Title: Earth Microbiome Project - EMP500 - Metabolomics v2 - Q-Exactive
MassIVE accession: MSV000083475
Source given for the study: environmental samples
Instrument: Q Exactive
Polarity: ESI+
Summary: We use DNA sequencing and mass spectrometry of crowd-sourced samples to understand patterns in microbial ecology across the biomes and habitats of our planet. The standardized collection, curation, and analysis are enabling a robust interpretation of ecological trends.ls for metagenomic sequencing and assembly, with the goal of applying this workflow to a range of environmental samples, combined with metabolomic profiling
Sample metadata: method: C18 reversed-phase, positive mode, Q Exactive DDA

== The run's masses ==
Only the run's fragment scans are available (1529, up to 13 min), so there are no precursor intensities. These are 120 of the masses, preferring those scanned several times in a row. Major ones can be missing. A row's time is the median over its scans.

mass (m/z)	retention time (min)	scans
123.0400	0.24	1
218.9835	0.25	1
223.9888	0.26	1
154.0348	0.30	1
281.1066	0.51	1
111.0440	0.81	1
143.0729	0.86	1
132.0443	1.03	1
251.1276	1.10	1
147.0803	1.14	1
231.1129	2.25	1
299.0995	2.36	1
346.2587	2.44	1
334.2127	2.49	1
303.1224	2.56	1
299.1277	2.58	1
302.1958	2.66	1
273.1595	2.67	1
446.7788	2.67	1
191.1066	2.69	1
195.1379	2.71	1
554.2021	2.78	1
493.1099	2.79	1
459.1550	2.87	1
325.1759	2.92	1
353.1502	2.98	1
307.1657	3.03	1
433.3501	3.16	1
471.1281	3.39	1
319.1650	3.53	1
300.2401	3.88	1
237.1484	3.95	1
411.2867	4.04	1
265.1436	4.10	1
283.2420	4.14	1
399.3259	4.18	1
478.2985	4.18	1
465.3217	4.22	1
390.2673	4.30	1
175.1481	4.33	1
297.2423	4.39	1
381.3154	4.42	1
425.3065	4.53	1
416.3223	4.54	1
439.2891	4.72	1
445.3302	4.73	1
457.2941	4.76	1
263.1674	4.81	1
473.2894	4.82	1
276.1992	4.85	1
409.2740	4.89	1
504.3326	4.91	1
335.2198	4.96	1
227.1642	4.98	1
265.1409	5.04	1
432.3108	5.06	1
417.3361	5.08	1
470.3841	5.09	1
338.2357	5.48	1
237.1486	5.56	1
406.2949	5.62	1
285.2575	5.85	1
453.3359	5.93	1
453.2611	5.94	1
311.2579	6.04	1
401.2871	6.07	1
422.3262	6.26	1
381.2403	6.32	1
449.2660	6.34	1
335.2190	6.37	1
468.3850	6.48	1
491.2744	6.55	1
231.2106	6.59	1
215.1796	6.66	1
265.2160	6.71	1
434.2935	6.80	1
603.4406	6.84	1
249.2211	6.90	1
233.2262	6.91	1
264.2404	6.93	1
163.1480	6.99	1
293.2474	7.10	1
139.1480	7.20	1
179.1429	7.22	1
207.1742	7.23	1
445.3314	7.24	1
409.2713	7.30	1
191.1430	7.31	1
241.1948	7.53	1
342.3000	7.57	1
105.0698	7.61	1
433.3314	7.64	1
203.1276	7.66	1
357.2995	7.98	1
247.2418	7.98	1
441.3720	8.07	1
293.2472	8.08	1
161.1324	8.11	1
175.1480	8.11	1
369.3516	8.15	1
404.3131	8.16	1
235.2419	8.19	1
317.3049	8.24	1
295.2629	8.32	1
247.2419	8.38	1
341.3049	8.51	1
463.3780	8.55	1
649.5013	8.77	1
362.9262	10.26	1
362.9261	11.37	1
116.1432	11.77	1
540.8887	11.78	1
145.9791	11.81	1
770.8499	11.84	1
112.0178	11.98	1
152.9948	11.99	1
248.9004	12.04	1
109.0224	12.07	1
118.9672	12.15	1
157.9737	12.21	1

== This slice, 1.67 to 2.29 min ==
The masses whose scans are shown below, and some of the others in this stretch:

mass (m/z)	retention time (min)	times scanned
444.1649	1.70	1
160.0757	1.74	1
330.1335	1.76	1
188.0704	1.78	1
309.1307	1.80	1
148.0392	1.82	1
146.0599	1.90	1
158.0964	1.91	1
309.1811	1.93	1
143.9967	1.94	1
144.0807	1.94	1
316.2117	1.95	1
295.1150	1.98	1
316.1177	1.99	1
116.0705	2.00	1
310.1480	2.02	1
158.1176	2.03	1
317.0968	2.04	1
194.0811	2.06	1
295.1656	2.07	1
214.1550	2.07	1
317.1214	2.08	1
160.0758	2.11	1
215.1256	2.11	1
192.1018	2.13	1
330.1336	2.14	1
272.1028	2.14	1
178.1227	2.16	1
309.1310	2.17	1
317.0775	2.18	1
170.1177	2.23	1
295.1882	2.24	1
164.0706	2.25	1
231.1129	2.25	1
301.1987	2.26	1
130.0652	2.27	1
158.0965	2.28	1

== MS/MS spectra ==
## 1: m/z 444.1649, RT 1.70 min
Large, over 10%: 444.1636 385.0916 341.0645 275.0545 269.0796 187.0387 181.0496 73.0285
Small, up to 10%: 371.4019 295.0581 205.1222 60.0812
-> Composition C23H26NO8+; not identified further.
Peak assignments:
- 60.0812 C3H10N+
- 73.0285 C3H5O2+
- 181.0496 C9H9O4+
- 187.0387 C11H7O3+
- 205.1222 C13H17O2+
- 275.0545 C14H11O6+
- 341.0645 C18H13O7+
- 385.0916 C20H17O8+ loss of C3H9N
- 444.1636 precursor

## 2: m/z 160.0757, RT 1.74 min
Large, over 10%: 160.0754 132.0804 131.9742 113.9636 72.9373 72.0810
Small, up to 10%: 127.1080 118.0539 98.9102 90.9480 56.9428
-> Composition C10H10NO+; not identified further.

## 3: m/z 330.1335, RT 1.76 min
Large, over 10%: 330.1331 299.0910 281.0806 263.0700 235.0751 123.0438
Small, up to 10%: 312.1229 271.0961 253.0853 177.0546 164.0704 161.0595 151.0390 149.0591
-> C18H20NO5+; most likely C18H19NO5 as [M+H]+. No structure assigned.
Peak assignments:
- 123.0438 C7H7O2+
- 149.0591 C9H9O2+
- 151.0390 C8H7O3+
- 161.0595 C10H9O2+
- 235.0751 C16H11O2+
- 253.0853 C16H13O3+ loss of C2H7NO2
- 263.0700 C17H11O3+
- 271.0961 C16H15O4+ loss of C2H5NO
- 281.0806 C17H13O4+
- 299.0910 C17H15O5+ loss of CH5N
- 312.1229 C18H18NO4+ loss of H2O
- 330.1331 precursor

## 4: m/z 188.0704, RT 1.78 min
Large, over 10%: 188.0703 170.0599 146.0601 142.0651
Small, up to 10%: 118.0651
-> Composition C11H10NO2+; not identified further.
Peak assignments:
- 118.0651 C8H8N+ loss of C3H2O2
- 142.0651 C10H8N+ loss of CH2O2
- 146.0601 C9H8NO+ loss of C2H2O
- 170.0599 C11H8NO+ loss of H2O
- 188.0703 precursor

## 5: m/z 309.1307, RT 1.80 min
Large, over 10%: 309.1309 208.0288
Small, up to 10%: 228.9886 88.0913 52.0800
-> Tentative composition C14H22NaO6+. Another ion of the same compound would help confirm this.

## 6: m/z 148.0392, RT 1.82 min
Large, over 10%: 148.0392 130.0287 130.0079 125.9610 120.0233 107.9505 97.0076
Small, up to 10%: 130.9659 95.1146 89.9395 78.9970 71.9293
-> C8H6NO2+; most likely C8H5NO2 as [M+H]+. No structure assigned.

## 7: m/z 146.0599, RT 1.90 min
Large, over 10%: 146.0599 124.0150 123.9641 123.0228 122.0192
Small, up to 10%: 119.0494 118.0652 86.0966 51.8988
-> Tentative composition C9H8NO+.

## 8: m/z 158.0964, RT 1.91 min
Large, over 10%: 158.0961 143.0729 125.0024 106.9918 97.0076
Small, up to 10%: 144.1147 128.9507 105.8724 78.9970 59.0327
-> Composition C11H12N+; not identified further. A better scan would help confirm this. Much of the strong signal is not assigned to this ion.

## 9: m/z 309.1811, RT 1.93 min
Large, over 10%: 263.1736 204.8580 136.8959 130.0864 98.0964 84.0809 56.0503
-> Tentative composition C16H25N2O4+. Another ion of the same compound would help confirm this.
Peak assignments:
- 56.0503 C3H6N+
- 84.0809 C5H10N+
- 98.0964 C6H12N+
- 130.0864 C6H12NO2+

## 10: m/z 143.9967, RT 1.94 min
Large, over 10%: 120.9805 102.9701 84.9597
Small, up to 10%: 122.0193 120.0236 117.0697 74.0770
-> Likely inorganic or metal-containing ion.

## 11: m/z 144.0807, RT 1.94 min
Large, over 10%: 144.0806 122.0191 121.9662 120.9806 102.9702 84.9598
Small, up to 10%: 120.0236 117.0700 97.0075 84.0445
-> Tentative composition C10H10N+. May be an in-source fragment. Much of the strong signal is not assigned to this ion.

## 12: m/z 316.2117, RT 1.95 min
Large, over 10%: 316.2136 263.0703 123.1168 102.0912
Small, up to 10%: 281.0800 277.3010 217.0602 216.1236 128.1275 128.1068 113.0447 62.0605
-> C16H30NO5+; most likely C16H29NO5 as [M+H]+. No structure assigned.
Peak assignments:
- 62.0605 C2H8NO+
- 102.0912 C5H12NO+
- 123.1168 C9H15+
- 128.1068 C7H14NO+
- 216.1236 C10H18NO4+
- 316.2136 precursor

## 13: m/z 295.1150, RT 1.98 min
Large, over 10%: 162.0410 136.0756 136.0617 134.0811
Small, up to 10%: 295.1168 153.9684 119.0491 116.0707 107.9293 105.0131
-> C11H15N6O4+; most likely C11H14N6O4 as [M+H]+. No structure assigned.
Peak assignments:
- 116.0707 C5H10NO2+
- 134.0811 C5H12NO3+
- 136.0617 C5H6N5+
- 136.0756 C8H10NO+
- 162.0410 C6H4N5O+
- 295.1168 precursor

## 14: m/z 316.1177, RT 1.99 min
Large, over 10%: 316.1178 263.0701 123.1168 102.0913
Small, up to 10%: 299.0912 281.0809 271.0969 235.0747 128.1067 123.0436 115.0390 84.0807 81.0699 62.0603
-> Tentative composition C17H18NO5+. A better scan would help confirm this.
Peak assignments:
- 62.0603 C2H8NO+
- 81.0699 C6H9+
- 102.0913 C5H12NO+
- 115.0390 C5H7O3+
- 263.0701 C17H11O3+ loss of 2 H2O + NH3
- 281.0809 C17H13O4+ loss of H2O + NH3
- 299.0912 C17H15O5+ loss of NH3
- 316.1178 precursor

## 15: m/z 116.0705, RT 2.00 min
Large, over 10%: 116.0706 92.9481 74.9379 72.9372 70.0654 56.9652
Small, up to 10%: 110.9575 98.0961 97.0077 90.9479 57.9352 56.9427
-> Likely Proline, O=C(O)C1CCCN1 (C5H9NO2, [M+H]+).
Candidates for C5H9NO2 [M+H]+, with the chance of each:
- Proline, O=C(O)C1CCCN1: 89%
- not listed: 11%
Peak assignments:
- 70.0654 C4H8N+ pyrrolinium (proline/pyrrolidine immonium)
- 116.0706 precursor

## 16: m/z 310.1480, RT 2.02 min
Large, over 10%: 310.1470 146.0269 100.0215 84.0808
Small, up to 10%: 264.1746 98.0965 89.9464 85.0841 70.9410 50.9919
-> Fragments with one fitting formula: 98.0965 C6H12N+, 84.0808 C5H10N+. Often a marker: 84.0808 (lysine or pipecolate immonium); isomers are possible. Formula: undetermined. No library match.

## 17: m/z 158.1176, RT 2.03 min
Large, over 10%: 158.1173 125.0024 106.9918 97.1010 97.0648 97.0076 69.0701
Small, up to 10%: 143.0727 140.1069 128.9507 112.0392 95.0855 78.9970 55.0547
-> Composition C8H16NO2+; not identified further. A better scan would help confirm this.

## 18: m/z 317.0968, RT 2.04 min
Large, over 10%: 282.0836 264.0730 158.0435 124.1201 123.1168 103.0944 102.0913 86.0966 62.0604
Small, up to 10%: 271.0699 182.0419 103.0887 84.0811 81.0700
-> Appears at about the same time as scan 13, and together they fit one molecule, C11H14N6O4, as [M+H]+ there and [M+Na]+ here. The ion is then C11H14N6NaO4+.
Peak assignments:
- 62.0604 C2H8NO+
- 81.0700 C6H9+
- 84.0811 C5H10N+
- 86.0966 C5H12N+
- 102.0913 C5H12NO+
- 158.0435 C5H5N5Na+
- 182.0419 C6H9NNaO4+
- 264.0730 C10H10N5O4+ loss of CH4NNa

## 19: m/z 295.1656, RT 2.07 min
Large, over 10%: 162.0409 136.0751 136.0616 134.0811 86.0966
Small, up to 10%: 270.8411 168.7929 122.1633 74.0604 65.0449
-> Composition C15H23N2O4+; not identified further.

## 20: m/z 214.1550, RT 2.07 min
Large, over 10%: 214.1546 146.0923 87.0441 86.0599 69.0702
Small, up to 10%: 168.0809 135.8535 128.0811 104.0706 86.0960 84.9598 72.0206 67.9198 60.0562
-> C10H20N3O2+; most likely C10H19N3O2 as [M+H]+. No structure assigned.
Candidates for C10H19N3O2 [M+H]+, with the chance of each:
- CC(C)=CCNC(N)=NCCCC(=O)O: 21%
- N-(3-carboxypropyl)-N-(3-methyl-2-butenyl) guanidine, CC(C)=CCN(CCCC(=O)O)C(=N)N: 10%
- CC(C)=CCOC(=O)CCCN=C(N)N (in silico): 6%
- not listed: 63%
Peak assignments:
- 69.0702 C5H9+
- 86.0599 C4H8NO+
- 86.0960 C5H12N+
- 87.0441 C4H7O2+
- 104.0706 C4H10NO2+
- 128.0811 C5H10N3O+ loss of C5H10O
- 146.0923 C5H12N3O2+ loss of C5H8
- 214.1546 precursor

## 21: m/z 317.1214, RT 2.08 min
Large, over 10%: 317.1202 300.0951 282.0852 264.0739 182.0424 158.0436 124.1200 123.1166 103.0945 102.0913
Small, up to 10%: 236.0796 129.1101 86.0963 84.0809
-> Losses from the precursor: NH3 to 300.0951, H2O + NH3 to 282.0852. Fragments with one fitting formula: 123.1166 C9H15+, 102.0913 C5H12NO+, 86.0963 C5H12N+, 84.0809 C5H10N+. Formula: undetermined. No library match.

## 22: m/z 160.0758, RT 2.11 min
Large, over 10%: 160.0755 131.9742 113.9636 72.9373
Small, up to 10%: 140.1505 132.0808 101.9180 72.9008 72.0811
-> Composition C10H10NO+; not identified further.

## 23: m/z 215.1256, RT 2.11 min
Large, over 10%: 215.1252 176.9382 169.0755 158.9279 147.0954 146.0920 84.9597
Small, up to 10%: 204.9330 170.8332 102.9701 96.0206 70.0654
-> Likely inorganic or metal-containing ion. A better scan would help confirm this.

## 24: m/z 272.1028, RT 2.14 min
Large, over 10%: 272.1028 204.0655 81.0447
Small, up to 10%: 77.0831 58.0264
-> Tentative composition C14H14N3O3+.
Candidates for C14H13N3O3 [M+H]+, with the chance of each:
- Cc1cc(=O)oc2ccn(CCn3cccn3)c(=O)c12: 33%
- not listed: 67%
Peak assignments:
- 81.0447 C4H5N2+
- 204.0655 C11H10NO3+ loss of C3H4N2
- 272.1028 precursor

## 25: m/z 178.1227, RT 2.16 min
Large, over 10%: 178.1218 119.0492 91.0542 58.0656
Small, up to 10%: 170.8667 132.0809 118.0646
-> Composition C11H16NO+; not identified further.
Candidates for C11H16NO [M]+, with the chance of each:
- (3-formylphenyl)methyl-trimethylazanium, C[N+](C)(C)Cc1cccc(C=O)c1: 34%
- (2-formylphenyl)methyl-trimethylazanium, C[N+](C)(C)Cc1ccccc1C=O: 27%
- trimethyl(phenacyl)azanium, C[N+](C)(C)CC(=O)c1ccccc1: 16%
- (4-formylphenyl)methyl-trimethylazanium, C[N+](C)(C)Cc1ccc(C=O)cc1: 4%
- not listed: 19%
Peak assignments:
- 58.0656 C3H8N+
- 91.0542 C7H7+ loss of C4H9NO
- 118.0646 C8H8N+ loss of C3H8O
- 119.0492 C8H7O+ loss of C3H9N
- 132.0809 C9H10N+ loss of C2H6O
- 178.1218 precursor

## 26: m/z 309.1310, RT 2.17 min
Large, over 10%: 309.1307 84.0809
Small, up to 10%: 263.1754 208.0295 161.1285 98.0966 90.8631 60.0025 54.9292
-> Fragments with one fitting formula: 161.1285 C7H17N2O2+, 98.0966 C6H12N+, 84.0809 C5H10N+. Often a marker: 84.0809 (lysine or pipecolate immonium); isomers are possible. Formula: undetermined. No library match.

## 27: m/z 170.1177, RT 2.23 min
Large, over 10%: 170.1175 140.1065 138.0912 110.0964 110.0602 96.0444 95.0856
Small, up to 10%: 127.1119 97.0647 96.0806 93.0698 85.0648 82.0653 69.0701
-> Composition C9H16NO2+; not identified further.
Peak assignments:
- 69.0701 C5H9+
- 82.0653 C5H8N+ loss of C4H8O2
- 85.0648 C5H9O+ loss of C4H7NO
- 93.0698 C7H9+ loss of C2H7NO2
- 95.0856 C7H11+ loss of C2H5NO2
- 96.0444 C5H6NO+ loss of C4H10O
- 96.0806 C6H10N+ loss of C3H6O2
- 97.0647 C6H9O+ loss of C3H7NO
- 110.0602 C6H8NO+ loss of C3H8O
- 110.0964 C7H12N+ loss of C2H4O2
- 127.1119 C8H15O+ loss of HNCO
- 138.0912 C8H12NO+ loss of CH4O
- 140.1065 C8H14NO+ loss of CH2O
- 170.1175 precursor

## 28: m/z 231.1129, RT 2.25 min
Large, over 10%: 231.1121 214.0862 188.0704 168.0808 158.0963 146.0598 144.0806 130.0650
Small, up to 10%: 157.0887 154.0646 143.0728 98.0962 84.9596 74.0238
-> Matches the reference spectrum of Tetrahydroharman-3-carboxylic acid. Formula C13H14N2O2, ion [M+H]+, structure CC1NC(C(=O)O)Cc2c1[nH]c1ccccc21. Stereochemistry is not determined.
Peak assignments:
- 74.0238 C2H4NO2+
- 130.0650 C9H8N+ indolylmethyl (quinolinium)
- 144.0806 C10H10N+ loss of C3H5NO2
- 146.0598 C9H8NO+ loss of C4H7NO
- 154.0646 C11H8N+ loss of C2H7NO2
- 158.0963 C11H12N+ loss of C2H3NO2
- 168.0808 C12H10N+ loss of CH5NO2
- 188.0704 C11H10NO2+ loss of C2H5N
- 214.0862 C13H12NO2+ loss of NH3
- 231.1121 precursor

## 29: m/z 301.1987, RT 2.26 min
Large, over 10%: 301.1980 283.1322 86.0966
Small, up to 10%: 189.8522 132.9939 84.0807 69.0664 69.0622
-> Fragments with one fitting formula: 86.0966 C5H12N+, 84.0807 C5H10N+. Often a marker: 86.0966 (leucine or isoleucine immonium), 84.0807 (lysine or pipecolate immonium); isomers are possible. Formula: undetermined. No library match.

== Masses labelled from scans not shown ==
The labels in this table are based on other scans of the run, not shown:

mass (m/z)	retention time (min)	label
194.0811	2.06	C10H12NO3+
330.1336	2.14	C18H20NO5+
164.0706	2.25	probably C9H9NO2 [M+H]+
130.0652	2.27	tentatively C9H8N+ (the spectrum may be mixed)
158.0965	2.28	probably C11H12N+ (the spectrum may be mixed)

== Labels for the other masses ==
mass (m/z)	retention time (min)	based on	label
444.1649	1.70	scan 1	C23H26NO8+
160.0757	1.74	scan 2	probably C10H10NO+
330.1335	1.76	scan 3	probably C18H19NO5 [M+H]+
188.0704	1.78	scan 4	C11H10NO2+
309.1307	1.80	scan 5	tentatively C14H22NaO6+
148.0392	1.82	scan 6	probably C8H5NO2 [M+H]+
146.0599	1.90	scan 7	tentatively C9H8NO+
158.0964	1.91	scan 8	probably C11H12N+ (the spectrum may be mixed)
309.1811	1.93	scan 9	tentatively C16H25N2O4+
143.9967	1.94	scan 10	probably an inorganic or metal-containing ion
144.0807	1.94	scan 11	tentatively C10H10N+ (the spectrum may be mixed)
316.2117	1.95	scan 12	probably C16H29NO5 [M+H]+
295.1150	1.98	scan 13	probably C11H14N6O4 [M+H]+
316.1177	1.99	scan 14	tentatively C17H18NO5+
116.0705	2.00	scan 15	likely Proline, C5H9NO2 [M+H]+
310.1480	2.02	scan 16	unknown
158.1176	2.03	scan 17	probably C8H16NO2+
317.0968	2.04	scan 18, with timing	probably [M+Na]+ of the molecule that gives 295.1150 (C11H14N6O4)
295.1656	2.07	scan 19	probably C15H23N2O4+
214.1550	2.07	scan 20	probably C10H19N3O2 [M+H]+
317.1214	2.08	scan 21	unknown
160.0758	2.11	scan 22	probably C10H10NO+
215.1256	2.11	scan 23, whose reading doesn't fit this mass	unknown
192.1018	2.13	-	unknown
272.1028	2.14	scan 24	tentatively C14H14N3O3+
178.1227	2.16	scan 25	C11H16NO+
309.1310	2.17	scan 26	unknown
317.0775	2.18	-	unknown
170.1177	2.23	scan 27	C9H16NO2+
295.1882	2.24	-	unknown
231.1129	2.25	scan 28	putatively Tetrahydroharman-3-carboxylic acid, C13H14N2O2 [M+H]+
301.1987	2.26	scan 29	unknown

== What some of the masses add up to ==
- At 1.98 min, 2 masses probably come from one molecule, C11H14N6O4: 295.1150 [M+H]+ and 317.0968 [M+Na]+.